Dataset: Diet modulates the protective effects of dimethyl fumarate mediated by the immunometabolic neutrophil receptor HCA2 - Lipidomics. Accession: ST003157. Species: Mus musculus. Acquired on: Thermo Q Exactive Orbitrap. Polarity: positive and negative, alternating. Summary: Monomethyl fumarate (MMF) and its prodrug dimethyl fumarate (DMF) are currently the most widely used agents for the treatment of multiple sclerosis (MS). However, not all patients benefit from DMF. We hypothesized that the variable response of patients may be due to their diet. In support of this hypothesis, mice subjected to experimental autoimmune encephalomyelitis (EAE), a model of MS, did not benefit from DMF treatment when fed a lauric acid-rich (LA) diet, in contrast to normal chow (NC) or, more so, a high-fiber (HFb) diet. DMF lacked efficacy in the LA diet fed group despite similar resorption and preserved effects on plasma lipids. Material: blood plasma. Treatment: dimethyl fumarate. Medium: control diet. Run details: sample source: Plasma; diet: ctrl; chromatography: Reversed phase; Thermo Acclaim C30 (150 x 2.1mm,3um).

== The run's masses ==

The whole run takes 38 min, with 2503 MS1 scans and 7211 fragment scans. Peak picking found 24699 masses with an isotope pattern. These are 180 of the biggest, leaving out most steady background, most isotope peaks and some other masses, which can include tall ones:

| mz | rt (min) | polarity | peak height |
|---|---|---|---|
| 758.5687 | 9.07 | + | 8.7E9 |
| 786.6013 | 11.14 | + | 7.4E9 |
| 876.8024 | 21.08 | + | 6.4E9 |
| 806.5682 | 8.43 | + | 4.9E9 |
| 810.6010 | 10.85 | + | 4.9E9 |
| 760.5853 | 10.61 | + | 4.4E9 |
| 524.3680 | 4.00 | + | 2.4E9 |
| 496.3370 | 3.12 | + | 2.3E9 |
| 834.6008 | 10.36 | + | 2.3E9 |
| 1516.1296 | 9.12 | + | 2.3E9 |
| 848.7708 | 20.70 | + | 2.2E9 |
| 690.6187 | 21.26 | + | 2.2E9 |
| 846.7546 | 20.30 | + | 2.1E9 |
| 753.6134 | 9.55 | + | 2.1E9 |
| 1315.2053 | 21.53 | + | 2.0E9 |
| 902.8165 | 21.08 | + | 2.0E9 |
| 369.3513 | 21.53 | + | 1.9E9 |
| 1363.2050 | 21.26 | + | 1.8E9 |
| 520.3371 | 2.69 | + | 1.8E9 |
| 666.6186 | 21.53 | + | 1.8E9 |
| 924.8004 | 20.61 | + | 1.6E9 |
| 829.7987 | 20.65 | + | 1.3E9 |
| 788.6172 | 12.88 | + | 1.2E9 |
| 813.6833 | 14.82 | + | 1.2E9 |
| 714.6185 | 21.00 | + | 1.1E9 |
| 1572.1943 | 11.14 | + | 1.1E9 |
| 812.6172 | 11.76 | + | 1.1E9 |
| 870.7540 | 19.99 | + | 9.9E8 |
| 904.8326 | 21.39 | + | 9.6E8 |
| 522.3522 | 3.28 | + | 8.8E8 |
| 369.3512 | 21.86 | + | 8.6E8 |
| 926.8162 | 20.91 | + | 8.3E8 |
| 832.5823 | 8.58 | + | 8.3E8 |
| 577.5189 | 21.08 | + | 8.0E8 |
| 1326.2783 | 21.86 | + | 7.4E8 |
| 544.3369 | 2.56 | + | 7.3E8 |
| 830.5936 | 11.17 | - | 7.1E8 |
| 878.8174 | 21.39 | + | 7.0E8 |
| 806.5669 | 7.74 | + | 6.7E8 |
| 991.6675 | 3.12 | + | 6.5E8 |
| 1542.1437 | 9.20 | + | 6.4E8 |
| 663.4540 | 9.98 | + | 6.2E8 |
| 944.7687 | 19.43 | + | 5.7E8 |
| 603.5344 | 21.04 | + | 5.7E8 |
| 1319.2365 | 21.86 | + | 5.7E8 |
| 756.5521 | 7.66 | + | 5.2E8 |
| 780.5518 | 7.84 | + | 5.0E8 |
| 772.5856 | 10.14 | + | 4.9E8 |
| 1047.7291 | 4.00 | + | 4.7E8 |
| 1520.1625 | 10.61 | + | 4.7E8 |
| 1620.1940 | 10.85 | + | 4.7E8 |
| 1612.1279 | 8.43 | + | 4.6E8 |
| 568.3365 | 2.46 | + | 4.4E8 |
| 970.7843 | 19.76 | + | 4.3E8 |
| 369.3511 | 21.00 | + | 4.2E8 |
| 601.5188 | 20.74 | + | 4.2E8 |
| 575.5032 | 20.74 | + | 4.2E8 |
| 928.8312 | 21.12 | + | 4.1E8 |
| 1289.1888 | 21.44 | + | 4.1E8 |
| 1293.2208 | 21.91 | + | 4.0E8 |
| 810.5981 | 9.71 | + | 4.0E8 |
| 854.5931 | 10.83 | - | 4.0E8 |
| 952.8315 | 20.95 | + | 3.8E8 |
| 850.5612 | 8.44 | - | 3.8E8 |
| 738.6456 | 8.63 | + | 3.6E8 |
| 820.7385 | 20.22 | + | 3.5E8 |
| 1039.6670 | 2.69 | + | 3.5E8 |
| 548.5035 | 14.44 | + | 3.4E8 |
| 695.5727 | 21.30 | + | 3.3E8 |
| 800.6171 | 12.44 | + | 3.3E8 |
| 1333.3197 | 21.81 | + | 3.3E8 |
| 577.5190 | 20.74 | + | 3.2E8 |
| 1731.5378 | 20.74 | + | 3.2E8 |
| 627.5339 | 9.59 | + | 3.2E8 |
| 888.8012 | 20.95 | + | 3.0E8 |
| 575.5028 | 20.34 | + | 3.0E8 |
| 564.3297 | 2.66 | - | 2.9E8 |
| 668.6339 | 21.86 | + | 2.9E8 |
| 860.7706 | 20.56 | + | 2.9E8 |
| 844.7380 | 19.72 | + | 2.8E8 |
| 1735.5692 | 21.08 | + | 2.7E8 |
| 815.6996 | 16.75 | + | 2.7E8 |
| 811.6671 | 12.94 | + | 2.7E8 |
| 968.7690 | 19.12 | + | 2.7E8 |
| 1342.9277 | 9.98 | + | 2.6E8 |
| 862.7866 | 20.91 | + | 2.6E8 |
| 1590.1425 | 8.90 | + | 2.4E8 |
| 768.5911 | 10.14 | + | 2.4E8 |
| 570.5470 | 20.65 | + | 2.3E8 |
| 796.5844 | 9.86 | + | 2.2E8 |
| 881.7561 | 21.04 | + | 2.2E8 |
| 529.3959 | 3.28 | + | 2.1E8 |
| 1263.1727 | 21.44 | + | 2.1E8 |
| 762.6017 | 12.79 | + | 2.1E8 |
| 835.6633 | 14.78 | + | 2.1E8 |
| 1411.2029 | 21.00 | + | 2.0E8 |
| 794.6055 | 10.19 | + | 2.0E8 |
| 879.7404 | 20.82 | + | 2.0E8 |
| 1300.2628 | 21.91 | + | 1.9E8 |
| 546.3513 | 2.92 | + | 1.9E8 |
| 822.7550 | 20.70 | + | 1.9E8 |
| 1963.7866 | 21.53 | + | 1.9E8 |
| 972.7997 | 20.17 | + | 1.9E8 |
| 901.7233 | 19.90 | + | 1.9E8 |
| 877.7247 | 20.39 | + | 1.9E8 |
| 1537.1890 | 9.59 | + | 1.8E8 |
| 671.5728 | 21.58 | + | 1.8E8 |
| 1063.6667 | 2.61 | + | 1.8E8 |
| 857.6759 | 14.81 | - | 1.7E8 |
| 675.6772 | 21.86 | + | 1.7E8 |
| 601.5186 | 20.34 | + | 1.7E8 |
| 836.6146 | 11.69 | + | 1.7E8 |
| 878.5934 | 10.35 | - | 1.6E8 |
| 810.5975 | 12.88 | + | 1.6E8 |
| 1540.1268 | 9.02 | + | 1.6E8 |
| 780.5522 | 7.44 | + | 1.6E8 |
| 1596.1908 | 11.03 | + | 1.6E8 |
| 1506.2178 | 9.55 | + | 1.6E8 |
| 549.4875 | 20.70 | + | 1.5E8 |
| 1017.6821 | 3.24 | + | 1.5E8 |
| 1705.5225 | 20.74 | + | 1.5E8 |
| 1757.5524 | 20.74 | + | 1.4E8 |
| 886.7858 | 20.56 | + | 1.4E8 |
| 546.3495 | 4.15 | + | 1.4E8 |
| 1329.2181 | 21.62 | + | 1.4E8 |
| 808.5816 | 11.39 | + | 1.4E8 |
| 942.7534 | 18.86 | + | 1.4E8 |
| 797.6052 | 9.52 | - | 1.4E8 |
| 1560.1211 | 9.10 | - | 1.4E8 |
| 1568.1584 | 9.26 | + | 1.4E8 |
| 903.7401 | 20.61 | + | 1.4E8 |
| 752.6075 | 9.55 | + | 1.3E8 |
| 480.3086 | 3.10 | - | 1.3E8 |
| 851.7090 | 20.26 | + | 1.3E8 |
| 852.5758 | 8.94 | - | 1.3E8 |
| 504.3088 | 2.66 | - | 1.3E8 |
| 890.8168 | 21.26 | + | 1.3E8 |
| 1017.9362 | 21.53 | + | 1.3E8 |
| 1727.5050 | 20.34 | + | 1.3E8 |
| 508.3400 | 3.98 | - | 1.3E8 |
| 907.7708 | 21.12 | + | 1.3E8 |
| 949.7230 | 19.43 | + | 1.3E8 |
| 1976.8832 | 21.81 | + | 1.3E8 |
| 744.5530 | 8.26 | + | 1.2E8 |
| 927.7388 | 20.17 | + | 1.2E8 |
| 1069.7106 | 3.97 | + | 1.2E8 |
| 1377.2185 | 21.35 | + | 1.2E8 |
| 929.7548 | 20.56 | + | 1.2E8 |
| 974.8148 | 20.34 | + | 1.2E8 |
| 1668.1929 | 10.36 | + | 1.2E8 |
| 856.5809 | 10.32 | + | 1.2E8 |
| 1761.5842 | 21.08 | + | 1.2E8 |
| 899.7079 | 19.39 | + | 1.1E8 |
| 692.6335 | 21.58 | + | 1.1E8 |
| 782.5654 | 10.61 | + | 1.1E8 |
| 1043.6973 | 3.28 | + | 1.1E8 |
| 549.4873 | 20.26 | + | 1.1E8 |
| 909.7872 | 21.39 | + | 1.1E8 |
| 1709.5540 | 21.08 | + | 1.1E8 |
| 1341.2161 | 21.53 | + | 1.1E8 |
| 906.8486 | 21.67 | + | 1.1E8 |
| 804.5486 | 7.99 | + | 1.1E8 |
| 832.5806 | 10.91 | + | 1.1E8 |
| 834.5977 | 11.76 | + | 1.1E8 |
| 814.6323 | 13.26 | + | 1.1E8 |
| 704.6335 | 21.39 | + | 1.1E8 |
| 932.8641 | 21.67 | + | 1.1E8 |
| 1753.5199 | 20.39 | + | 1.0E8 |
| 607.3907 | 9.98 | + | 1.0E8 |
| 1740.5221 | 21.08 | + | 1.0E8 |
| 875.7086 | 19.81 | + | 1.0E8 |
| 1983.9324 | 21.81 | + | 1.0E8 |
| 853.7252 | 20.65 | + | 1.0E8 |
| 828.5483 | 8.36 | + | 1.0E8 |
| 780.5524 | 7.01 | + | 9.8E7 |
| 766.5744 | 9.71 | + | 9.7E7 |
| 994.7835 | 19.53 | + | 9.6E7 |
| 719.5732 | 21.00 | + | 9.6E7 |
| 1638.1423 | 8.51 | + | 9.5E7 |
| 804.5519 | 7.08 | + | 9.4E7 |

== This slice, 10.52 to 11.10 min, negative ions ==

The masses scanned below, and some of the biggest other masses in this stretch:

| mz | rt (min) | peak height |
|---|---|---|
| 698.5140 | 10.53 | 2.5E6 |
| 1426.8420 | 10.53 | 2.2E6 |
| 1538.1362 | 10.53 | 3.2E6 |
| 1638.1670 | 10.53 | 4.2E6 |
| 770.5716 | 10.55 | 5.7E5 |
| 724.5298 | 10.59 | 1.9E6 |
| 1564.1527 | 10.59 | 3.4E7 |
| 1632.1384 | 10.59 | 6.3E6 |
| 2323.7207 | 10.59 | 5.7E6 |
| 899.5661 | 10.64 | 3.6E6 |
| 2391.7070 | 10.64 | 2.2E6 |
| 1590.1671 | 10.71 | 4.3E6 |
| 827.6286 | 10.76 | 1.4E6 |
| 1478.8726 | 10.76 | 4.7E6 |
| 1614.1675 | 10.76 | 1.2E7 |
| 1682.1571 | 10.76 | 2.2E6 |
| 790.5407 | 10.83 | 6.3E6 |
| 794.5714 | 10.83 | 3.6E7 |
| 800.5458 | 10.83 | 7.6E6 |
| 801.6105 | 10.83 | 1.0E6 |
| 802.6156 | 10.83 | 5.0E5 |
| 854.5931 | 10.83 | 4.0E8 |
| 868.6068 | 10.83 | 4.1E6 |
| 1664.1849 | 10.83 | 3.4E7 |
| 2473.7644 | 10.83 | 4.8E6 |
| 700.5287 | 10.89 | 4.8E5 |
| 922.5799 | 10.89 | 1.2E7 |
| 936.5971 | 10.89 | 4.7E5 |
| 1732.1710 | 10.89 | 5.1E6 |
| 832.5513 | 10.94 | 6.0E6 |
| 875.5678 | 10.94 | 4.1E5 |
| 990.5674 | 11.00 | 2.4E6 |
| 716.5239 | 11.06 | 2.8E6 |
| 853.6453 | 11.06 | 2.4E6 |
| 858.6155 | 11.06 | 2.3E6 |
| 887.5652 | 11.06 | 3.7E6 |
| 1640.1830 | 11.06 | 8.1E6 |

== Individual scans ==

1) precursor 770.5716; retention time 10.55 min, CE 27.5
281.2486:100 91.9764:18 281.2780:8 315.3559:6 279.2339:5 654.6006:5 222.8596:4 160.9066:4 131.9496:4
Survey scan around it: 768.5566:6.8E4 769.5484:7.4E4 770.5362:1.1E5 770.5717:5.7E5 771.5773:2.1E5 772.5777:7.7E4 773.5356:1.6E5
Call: C43H81NO8P-; most likely C43H82NO8P as [M-H]-. No structure assigned.
Peak assignments: 654.6006 C40H81NO3P- | 281.2486 C18H33O2- | 279.2339 C18H31O2-
Structure candidates for C43H82NO8P [M-H]-, most likely first: PE-NMe2(18:1(11Z)/18:1(9Z)), CCCCCCC=CCCCCCCCCCC(=O)OCC(COP(=O)(O)OCCN(C)C)OC(=O)CCCCCCCC=CCCCCCCCC (0.14) | something else (0.86)

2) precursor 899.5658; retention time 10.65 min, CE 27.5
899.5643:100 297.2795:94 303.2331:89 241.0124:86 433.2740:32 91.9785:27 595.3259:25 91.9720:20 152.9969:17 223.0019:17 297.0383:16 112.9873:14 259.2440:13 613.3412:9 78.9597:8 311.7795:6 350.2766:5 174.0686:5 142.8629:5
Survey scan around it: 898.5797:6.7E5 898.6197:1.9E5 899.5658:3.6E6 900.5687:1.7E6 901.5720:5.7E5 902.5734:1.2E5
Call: Level 3: PI 19:0_20:4 | C48H85O13P | [M-H]-.
Peak assignments: 899.5643 C48H84O13P- precursor | 613.3412 C28H54O12P- | 595.3259 C28H52O11P- | 303.2331 C20H31O2- | 297.2795 C19H37O2- | 297.0383 C9H14O9P- | 259.2440 C19H31- | 241.0124 C6H10O8P- | 223.0019 C6H8O7P- | 152.9969 C3H6O5P- | 112.9873 C4HO4- | 78.9597 O3P-

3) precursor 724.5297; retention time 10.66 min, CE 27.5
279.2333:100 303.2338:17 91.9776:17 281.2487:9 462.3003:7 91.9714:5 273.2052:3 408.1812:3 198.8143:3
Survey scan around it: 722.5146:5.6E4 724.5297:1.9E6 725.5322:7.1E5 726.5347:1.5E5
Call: C41H75NO7P-; most likely C41H76NO7P as [M-H]-. No structure assigned. Likely class: Glycerophospholipids.
Peak assignments: 462.3003 C23H45NO6P- | 303.2338 C20H31O2- | 281.2487 C18H33O2- | 279.2333 C18H31O2-

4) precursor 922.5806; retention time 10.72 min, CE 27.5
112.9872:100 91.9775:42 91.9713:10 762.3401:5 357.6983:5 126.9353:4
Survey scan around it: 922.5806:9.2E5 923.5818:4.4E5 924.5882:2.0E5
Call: Ion formula C48H86NNaO12P-; adduct and structure open. This ion alone may not settle the call.

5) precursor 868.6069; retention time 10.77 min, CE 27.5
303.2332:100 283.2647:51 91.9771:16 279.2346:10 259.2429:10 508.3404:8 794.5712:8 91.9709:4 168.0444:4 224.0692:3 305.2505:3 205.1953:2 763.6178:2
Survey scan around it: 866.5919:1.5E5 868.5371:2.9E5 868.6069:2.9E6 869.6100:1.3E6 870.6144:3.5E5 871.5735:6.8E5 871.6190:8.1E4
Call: PC 18:0_20:4, C46H84NO8P, [M+CH3COO]-; phosphatidylcholine by its class-specific fragments.
Peak assignments: 794.5712 C45H81NO8P- (C3H6O2 lost) | 508.3404 C25H51NO7P- | 303.2332 C20H31O2- | 283.2647 C18H35O2- | 279.2346 C18H31O2- | 259.2429 C19H31- | 168.0444 C4H11NO4P-

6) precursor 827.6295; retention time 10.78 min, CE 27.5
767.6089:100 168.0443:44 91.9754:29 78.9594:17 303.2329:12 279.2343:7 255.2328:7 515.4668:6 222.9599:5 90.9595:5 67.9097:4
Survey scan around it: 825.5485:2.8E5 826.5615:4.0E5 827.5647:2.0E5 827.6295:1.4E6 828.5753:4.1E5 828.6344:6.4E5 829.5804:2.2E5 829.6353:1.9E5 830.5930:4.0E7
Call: Level 3: SM 40:3;O2 | C45H87N2O6P | [M+HCOO]-. Only the total of carbons and double bonds is known.
Peak assignments: 767.6089 C44H84N2O6P- (C2H4O2 lost) | 515.4668 C31H63O5- | 303.2329 C20H31O2- | 279.2343 C18H31O2- | 255.2328 C16H31O2- | 168.0443 C4H11NO4P- | 90.9595 CO3P- | 78.9594 O3P-

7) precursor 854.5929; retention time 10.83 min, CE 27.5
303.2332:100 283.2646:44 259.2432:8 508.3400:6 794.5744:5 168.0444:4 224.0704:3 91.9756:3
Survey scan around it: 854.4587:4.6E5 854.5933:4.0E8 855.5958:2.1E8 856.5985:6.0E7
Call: Appears at about the same time as scan 5, and the two masses fit one molecule, C46H84NO8P, as [M+CH3COO]- there and [M+HCOO]- here. Lipid: PC 18:0_20:4 (C46H84NO8P, [M+HCOO]-). Double-bond positions are not determined.
Peak assignments: 794.5744 C45H81NO8P- (C2H4O2 lost) | 508.3400 C25H51NO7P- | 303.2332 C20H31O2- | 283.2646 C18H35O2- | 259.2432 C19H31-

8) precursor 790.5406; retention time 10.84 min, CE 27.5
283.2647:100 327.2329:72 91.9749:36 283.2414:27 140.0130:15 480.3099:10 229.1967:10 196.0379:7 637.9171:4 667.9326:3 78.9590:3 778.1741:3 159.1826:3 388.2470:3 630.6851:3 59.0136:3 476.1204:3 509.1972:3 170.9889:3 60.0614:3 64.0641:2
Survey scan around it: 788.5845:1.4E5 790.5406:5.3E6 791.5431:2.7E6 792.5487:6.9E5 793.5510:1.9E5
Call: [M-H]- of PE 18:0_22:6, C45H78NO8P (rule-based lipid annotation). Chain lengths come from the fragments; sn-positions and double-bond positions are open.
Peak assignments: 283.2647 C18H35O2- | 229.1967 C17H25- | 196.0379 C5H11NO5P- | 140.0130 C2H7NO4P-

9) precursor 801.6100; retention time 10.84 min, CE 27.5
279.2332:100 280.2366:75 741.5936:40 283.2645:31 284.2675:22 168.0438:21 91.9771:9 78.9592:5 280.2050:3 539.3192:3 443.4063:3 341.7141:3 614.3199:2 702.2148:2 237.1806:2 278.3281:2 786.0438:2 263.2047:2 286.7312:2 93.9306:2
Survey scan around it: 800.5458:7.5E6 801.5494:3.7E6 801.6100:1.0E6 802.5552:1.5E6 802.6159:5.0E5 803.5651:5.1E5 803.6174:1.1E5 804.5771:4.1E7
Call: C44H86N2O8P-; most likely C43H85N2O6P as [M+HCOO]-. No structure assigned. Likely class: Sphingolipids.
Peak assignments: 741.5936 C42H82N2O6P- (C2H4O2 lost) | 283.2645 C18H35O2- | 279.2332 C18H31O2- | 168.0438 C4H11NO4P- | 78.9592 O3P-

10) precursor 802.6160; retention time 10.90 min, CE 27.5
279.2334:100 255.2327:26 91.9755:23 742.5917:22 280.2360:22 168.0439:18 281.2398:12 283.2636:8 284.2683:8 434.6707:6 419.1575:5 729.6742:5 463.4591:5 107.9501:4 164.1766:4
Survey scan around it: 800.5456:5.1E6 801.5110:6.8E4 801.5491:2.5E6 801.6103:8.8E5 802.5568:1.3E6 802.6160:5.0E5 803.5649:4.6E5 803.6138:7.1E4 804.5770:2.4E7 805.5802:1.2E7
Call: Probably SM 38:2;O2, C43H85N2O6P, as [M+HCOO]-. What was isolated is the M+1 isotope of that ion. The spectrum may be mixed.

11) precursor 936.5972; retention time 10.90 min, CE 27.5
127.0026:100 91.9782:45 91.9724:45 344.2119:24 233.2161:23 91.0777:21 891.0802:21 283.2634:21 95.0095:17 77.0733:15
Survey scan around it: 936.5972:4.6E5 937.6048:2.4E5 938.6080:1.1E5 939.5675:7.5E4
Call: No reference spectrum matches. Formula: undetermined. Fragments with one fitting formula: 91.0777 C4H11O2-, 77.0733 C2H9N2O-.

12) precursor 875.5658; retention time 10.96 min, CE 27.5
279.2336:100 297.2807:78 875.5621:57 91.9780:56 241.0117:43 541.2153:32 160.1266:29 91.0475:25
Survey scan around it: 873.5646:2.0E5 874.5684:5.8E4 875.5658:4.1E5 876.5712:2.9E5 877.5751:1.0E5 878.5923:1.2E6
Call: Fragments are those of a phosphatidylinositol. Mass fits PI 18:2_19:0, C46H85O13P, as [M-H]-. Double-bond positions are not determined.
Peak assignments: 875.5621 C46H84O13P- precursor | 297.2807 C19H37O2- | 279.2336 C18H31O2- | 241.0117 C6H10O8P- | 160.1266 C12H16-•

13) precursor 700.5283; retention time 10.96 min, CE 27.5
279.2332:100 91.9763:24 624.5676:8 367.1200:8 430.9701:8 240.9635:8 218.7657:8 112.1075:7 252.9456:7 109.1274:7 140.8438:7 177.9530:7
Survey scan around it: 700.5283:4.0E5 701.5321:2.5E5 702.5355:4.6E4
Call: Probably PE O-34:2, C39H76NO7P, as [M-H]-.
Peak assignments: 279.2332 C18H31O2-

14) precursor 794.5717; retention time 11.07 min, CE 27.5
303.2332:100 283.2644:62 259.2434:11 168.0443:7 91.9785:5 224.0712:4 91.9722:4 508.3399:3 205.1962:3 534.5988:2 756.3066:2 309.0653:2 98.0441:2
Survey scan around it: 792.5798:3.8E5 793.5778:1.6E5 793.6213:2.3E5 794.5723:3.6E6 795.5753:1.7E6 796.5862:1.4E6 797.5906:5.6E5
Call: C45H81NO8P-; most likely C45H82NO8P as [M-H]-. No structure assigned. Likely class: Glycerophospholipids.
Peak assignments: 303.2332 C20H31O2- | 283.2644 C18H35O2- | 259.2434 C19H31- | 168.0443 C4H11NO4P-

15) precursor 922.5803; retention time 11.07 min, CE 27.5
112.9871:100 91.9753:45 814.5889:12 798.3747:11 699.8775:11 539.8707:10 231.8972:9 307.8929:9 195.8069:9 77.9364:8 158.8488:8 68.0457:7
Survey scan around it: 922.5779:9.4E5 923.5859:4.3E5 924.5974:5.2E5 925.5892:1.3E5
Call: This mass peaks at the same time as that of scan 5, and together they fit one molecule, C46H84NO8P, as [M+CH3COO]- there and [M+CF3COO]- here. Without that clue: Tentative composition C50H85NO12P-.

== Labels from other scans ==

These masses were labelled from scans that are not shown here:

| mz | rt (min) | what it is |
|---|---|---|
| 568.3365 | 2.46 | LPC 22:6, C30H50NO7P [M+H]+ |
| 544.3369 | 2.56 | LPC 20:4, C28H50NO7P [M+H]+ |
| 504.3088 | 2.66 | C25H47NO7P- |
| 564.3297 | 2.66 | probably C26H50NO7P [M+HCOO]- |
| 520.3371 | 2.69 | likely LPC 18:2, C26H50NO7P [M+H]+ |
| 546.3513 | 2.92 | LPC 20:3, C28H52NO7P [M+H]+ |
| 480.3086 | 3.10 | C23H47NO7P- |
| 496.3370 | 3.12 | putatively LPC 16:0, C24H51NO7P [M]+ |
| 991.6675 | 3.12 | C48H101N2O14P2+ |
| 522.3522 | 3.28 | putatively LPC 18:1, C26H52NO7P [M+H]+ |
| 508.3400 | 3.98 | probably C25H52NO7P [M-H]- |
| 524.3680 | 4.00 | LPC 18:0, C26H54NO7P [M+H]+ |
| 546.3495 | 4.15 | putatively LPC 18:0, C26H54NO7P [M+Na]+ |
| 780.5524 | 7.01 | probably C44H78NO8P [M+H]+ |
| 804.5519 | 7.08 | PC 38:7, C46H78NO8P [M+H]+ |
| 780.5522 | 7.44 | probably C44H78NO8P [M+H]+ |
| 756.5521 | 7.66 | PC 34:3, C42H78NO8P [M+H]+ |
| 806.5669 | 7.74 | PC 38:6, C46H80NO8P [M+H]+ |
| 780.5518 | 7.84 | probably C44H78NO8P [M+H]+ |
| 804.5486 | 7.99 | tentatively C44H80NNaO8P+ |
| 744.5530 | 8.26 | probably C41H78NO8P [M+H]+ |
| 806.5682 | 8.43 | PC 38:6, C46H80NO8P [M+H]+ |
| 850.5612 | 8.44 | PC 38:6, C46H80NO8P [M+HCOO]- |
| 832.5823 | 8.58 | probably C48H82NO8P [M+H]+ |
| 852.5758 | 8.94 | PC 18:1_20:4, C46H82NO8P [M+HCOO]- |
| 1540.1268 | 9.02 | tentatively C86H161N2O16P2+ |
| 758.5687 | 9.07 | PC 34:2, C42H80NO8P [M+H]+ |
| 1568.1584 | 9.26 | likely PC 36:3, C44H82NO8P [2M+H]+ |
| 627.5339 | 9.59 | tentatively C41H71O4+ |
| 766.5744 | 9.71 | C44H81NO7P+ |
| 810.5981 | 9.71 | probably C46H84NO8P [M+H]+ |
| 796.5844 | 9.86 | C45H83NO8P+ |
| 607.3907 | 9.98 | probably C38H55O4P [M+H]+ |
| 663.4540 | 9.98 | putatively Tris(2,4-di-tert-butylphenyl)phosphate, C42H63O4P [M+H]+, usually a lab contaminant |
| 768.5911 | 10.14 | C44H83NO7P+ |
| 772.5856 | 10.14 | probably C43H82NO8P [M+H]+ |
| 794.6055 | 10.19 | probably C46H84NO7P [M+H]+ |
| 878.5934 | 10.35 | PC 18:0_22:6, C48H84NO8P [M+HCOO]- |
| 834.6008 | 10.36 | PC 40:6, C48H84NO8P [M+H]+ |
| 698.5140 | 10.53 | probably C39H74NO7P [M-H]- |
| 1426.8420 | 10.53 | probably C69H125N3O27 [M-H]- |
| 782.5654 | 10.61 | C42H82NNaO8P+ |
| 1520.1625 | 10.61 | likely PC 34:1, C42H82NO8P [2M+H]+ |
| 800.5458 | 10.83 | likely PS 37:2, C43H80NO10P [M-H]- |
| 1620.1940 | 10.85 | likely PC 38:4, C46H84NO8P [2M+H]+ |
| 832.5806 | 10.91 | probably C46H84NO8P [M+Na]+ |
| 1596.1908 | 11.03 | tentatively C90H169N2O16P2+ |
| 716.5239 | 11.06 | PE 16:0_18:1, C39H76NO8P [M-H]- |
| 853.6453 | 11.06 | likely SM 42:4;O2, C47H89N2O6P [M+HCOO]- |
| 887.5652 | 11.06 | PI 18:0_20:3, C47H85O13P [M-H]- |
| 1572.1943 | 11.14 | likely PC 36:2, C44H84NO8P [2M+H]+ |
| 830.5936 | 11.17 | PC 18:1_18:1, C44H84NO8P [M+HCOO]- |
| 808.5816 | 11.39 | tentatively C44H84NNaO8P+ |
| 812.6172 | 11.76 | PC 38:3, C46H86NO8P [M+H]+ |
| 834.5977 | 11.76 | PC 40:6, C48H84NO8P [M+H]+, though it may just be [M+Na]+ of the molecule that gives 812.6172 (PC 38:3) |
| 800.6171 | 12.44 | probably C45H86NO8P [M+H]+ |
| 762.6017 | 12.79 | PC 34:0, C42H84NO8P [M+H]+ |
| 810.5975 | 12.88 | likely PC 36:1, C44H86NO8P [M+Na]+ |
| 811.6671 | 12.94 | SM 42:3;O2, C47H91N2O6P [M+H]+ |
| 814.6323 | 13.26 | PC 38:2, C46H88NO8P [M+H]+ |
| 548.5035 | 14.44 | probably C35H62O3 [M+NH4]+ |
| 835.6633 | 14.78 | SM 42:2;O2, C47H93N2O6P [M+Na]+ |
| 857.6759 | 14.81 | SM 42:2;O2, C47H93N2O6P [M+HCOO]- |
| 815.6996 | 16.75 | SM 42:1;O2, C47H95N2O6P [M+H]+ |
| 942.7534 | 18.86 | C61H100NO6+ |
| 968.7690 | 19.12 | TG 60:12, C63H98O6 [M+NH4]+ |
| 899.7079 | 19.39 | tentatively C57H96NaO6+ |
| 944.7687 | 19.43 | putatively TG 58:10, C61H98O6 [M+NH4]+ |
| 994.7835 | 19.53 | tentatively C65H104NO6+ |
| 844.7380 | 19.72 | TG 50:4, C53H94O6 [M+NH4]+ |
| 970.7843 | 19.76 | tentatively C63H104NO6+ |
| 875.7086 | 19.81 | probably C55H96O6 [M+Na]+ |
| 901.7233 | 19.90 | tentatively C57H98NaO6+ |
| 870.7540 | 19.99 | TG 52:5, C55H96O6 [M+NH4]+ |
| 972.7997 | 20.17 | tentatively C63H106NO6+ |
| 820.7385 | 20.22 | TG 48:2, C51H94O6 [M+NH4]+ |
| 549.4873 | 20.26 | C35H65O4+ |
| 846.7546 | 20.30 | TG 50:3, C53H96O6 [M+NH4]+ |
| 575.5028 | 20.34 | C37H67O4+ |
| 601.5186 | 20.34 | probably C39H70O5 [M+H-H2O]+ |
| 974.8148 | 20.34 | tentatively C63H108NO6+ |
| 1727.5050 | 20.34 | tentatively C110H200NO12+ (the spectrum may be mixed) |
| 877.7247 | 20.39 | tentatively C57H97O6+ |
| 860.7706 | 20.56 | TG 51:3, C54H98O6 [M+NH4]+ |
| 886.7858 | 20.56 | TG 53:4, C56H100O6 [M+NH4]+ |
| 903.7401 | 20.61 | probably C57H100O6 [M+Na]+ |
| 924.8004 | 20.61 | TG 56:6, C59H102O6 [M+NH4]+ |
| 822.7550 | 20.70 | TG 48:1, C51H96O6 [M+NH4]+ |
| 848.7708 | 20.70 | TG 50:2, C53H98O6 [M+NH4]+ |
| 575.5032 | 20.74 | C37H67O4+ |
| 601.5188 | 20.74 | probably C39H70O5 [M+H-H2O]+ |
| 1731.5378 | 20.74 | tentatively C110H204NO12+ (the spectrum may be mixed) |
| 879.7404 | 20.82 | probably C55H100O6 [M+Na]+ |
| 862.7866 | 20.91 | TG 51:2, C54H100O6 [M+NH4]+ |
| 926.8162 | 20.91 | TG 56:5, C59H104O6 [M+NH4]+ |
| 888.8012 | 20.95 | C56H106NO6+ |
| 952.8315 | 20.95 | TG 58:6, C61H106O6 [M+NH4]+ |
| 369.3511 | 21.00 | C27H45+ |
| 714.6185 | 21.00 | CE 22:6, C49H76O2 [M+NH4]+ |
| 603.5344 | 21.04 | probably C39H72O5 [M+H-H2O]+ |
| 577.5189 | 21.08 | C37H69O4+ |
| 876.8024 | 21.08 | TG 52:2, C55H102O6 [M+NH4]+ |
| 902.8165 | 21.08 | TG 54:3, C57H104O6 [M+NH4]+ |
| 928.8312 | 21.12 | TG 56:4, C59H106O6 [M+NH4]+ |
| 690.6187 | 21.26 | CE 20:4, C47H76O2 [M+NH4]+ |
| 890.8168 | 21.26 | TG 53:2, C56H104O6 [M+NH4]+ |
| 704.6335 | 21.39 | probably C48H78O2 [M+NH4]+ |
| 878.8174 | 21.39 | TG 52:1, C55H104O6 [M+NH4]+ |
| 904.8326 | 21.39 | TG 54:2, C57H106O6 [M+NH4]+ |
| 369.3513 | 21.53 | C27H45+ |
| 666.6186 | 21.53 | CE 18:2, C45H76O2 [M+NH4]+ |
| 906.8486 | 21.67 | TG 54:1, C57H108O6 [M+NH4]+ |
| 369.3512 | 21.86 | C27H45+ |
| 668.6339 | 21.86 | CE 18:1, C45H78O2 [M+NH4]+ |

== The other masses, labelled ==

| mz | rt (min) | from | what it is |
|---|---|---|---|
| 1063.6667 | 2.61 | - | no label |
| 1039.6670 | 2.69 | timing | probably [2M+H]+ of the molecule that gives 520.3371 (likely LPC 18:2) |
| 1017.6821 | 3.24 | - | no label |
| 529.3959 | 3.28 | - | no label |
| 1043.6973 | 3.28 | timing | probably [2M+H]+ of the molecule that gives 522.3522 (putatively LPC 18:1) |
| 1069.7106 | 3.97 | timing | probably [2M+Na]+ of the molecule that gives 524.3680 (LPC 18:0) |
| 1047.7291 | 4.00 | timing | probably [2M+H]+ of the molecule that gives 524.3680 (LPC 18:0) |
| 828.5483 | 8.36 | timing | probably [M+Na]+ of the molecule that gives 806.5682 (PC 38:6) |
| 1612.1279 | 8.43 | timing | probably [2M+H]+ of the molecule that gives 806.5682 (PC 38:6) |
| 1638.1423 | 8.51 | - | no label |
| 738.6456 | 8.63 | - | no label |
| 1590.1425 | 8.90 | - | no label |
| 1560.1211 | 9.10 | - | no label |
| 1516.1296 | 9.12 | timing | probably [2M+H]+ of the molecule that gives 758.5687 (PC 34:2) |
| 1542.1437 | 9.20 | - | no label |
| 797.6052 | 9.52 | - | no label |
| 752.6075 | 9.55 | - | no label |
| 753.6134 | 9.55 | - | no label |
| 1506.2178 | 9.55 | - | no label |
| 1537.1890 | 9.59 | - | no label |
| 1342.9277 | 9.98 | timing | probably [2M+NH4]+ of the molecule that gives 663.4540 (putatively Tris(2,4-di-tert-butylphenyl)phosphate), usually a lab contaminant |
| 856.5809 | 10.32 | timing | probably [M+Na]+ of the molecule that gives 834.6008 (PC 40:6) |
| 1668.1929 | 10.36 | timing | probably [2M+H]+ of the molecule that gives 834.6008 (PC 40:6) |
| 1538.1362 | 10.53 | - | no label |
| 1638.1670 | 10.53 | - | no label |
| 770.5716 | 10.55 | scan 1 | probably C43H82NO8P [M-H]- |
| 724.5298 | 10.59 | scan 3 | probably C41H76NO7P [M-H]- |
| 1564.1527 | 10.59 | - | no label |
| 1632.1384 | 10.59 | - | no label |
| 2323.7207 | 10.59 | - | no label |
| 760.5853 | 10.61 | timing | probably [M+H]+ of the molecule that gives 1520.1625 (likely PC 34:1) |
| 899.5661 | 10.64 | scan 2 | PI 19:0_20:4, C48H85O13P [M-H]- |
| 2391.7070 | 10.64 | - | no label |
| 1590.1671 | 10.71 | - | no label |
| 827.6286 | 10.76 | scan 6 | SM 40:3;O2, C45H87N2O6P [M+HCOO]- |
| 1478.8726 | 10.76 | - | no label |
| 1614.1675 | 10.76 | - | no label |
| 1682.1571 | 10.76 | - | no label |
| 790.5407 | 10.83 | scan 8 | PE 18:0_22:6, C45H78NO8P [M-H]- |
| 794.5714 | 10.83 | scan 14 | probably C45H82NO8P [M-H]- |
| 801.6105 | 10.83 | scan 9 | probably C43H85N2O6P [M+HCOO]- |
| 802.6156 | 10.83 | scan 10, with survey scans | probably an isotope peak of 801.6105 |
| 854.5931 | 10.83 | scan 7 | PC 18:0_20:4, C46H84NO8P [M+HCOO]- |
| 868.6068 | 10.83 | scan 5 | PC 18:0_20:4, C46H84NO8P [M+CH3COO]- |
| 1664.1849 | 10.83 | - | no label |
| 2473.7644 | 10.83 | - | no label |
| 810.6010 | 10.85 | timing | probably [M+H]+ of the molecule that gives 1620.1940 (likely PC 38:4) |
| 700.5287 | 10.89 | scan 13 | likely PE O-34:2, C39H76NO7P [M-H]- |
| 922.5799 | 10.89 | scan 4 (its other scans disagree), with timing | probably [M+HCOO+HCOONa]- of the molecule that gives 854.5931 (PC 18:0_20:4) |
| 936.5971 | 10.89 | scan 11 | no label |
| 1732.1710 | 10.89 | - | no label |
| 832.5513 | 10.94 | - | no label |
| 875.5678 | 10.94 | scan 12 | PI 18:2_19:0, C46H85O13P [M-H]- |
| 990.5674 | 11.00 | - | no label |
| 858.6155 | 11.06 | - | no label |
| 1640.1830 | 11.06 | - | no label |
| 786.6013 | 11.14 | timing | probably [M+H]+ of the molecule that gives 1572.1943 (likely PC 36:2) |
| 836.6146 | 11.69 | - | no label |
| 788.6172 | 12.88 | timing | probably [M+H]+ of the molecule that gives 810.5975 (likely PC 36:1) |
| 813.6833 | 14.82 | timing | probably [M+H]+ of the molecule that gives 835.6633 (SM 42:2;O2) |
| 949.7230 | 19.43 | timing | probably [M+Na]+ of the molecule that gives 944.7687 (putatively TG 58:10) |
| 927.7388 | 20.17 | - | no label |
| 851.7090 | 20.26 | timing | probably [M+Na]+ of the molecule that gives 846.7546 (TG 50:3) |
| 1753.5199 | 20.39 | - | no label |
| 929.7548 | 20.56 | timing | probably [M+Na]+ of the molecule that gives 924.8004 (TG 56:6) |
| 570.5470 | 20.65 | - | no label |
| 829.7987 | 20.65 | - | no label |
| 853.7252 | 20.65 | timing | probably [M+Na]+ of the molecule that gives 848.7708 (TG 50:2) |
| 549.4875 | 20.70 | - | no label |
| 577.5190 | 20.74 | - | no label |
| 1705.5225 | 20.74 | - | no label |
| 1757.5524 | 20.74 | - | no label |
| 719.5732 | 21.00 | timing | probably [M+Na]+ of the molecule that gives 714.6185 (CE 22:6) |
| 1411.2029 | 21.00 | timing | probably [2M+NH4]+ of the molecule that gives 714.6185 (CE 22:6) |
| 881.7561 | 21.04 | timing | probably [M+Na]+ of the molecule that gives 876.8024 (TG 52:2) |
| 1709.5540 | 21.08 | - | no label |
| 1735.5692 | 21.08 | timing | probably [2M+NH4]+ of the molecule that gives 876.8024 (TG 52:2) |
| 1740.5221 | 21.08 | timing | probably [2M+Na]+ of the molecule that gives 876.8024 (TG 52:2) |
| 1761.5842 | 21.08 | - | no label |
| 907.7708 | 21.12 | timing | probably [M+Na]+ of the molecule that gives 902.8165 (TG 54:3) |
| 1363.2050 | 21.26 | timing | probably [2M+NH4]+ of the molecule that gives 690.6187 (CE 20:4) |
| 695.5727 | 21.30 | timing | probably [M+Na]+ of the molecule that gives 690.6187 (CE 20:4) |
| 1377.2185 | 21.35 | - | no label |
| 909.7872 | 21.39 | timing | probably [M+Na]+ of the molecule that gives 904.8326 (TG 54:2) |
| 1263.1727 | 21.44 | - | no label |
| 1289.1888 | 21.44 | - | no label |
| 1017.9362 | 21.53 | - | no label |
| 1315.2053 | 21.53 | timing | probably [2M+NH4]+ of the molecule that gives 666.6186 (CE 18:2) |
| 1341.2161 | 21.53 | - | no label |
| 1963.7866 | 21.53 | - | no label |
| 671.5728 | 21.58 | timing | probably [M+Na]+ of the molecule that gives 666.6186 (CE 18:2) |
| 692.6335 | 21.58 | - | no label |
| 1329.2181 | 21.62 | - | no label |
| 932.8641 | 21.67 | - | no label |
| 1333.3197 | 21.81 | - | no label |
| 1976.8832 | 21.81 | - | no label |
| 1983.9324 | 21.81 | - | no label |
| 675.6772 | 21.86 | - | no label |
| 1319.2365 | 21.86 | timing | probably [2M+NH4]+ of the molecule that gives 668.6339 (CE 18:1) |
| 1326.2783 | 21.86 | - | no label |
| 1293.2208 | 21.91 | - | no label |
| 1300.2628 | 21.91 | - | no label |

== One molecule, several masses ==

- At 2.69 min, 2 masses probably come from one molecule, likely LPC 18:2 (C26H50NO7P): 520.3371 [M+H]+ and 1039.6670 [2M+H]+.
- At 3.28 min, 2 masses probably come from one molecule, putatively LPC 18:1 (C26H52NO7P): 522.3522 [M+H]+ and 1043.6973 [2M+H]+.
- At 4.00 min, 3 masses probably come from one molecule, LPC 18:0 (C26H54NO7P): 524.3680 [M+H]+, 1047.7291 [2M+H]+ and 1069.7106 [2M+Na]+.
- At 8.43 min, 3 masses probably come from one molecule, PC 38:6 (C46H80NO8P): 806.5682 [M+H]+, 828.5483 [M+Na]+ and 1612.1279 [2M+H]+.
- At 9.07 min, 2 masses probably come from one molecule, PC 34:2 (C42H80NO8P): 758.5687 [M+H]+ and 1516.1296 [2M+H]+.
- At 9.98 min, 2 masses probably come from one molecule, putatively Tris(2,4-di-tert-butylphenyl)phosphate (C42H63O4P), usually a lab contaminant: 663.4540 [M+H]+ and 1342.9277 [2M+NH4]+.
- At 10.36 min, 3 masses probably come from one molecule, PC 40:6 (C48H84NO8P): 834.6008 [M+H]+, 856.5809 [M+Na]+ and 1668.1929 [2M+H]+.
- At 10.61 min, 2 masses probably come from one molecule, likely PC 34:1 (C42H82NO8P): 1520.1625 [2M+H]+ and 760.5853 [M+H]+.
- At 10.83 min, 2 masses probably come from one molecule, PC 18:0_20:4 (C46H84NO8P): 854.5931 [M+HCOO]- and 922.5799 [M+HCOO+HCOONa]-.
- At 10.85 min, 2 masses probably come from one molecule, likely PC 38:4 (C46H84NO8P): 1620.1940 [2M+H]+ and 810.6010 [M+H]+.
- At 11.14 min, 2 masses probably come from one molecule, likely PC 36:2 (C44H84NO8P): 1572.1943 [2M+H]+ and 786.6013 [M+H]+.
- At 12.88 min, 2 masses probably come from one molecule, likely PC 36:1 (C44H86NO8P): 810.5975 [M+Na]+ and 788.6172 [M+H]+.
- At 14.78 min, 2 masses probably come from one molecule, SM 42:2;O2 (C47H93N2O6P): 835.6633 [M+Na]+ and 813.6833 [M+H]+.
- At 19.43 min, 2 masses probably come from one molecule, putatively TG 58:10 (C61H98O6): 944.7687 [M+NH4]+ and 949.7230 [M+Na]+.
- At 20.30 min, 2 masses probably come from one molecule, TG 50:3 (C53H96O6): 846.7546 [M+NH4]+ and 851.7090 [M+Na]+.
- At 20.61 min, 2 masses probably come from one molecule, TG 56:6 (C59H102O6): 924.8004 [M+NH4]+ and 929.7548 [M+Na]+.
- At 20.70 min, 2 masses probably come from one molecule, TG 50:2 (C53H98O6): 848.7708 [M+NH4]+ and 853.7252 [M+Na]+.
- At 21.00 min, 3 masses probably come from one molecule, CE 22:6 (C49H76O2): 714.6185 [M+NH4]+, 719.5732 [M+Na]+ and 1411.2029 [2M+NH4]+.
- At 21.08 min, 4 masses probably come from one molecule, TG 52:2 (C55H102O6): 876.8024 [M+NH4]+, 881.7561 [M+Na]+, 1740.5221 [2M+Na]+ and 1735.5692 [2M+NH4]+.
- At 21.08 min, 2 masses probably come from one molecule, TG 54:3 (C57H104O6): 902.8165 [M+NH4]+ and 907.7708 [M+Na]+.
- At 21.26 min, 3 masses probably come from one molecule, CE 20:4 (C47H76O2): 690.6187 [M+NH4]+, 695.5727 [M+Na]+ and 1363.2050 [2M+NH4]+.
- At 21.39 min, 2 masses probably come from one molecule, TG 54:2 (C57H106O6): 904.8326 [M+NH4]+ and 909.7872 [M+Na]+.
- At 21.53 min, 3 masses probably come from one molecule, CE 18:2 (C45H76O2): 666.6186 [M+NH4]+, 671.5728 [M+Na]+ and 1315.2053 [2M+NH4]+.
- At 21.86 min, 2 masses probably come from one molecule, CE 18:1 (C45H78O2): 668.6339 [M+NH4]+ and 1319.2365 [2M+NH4]+.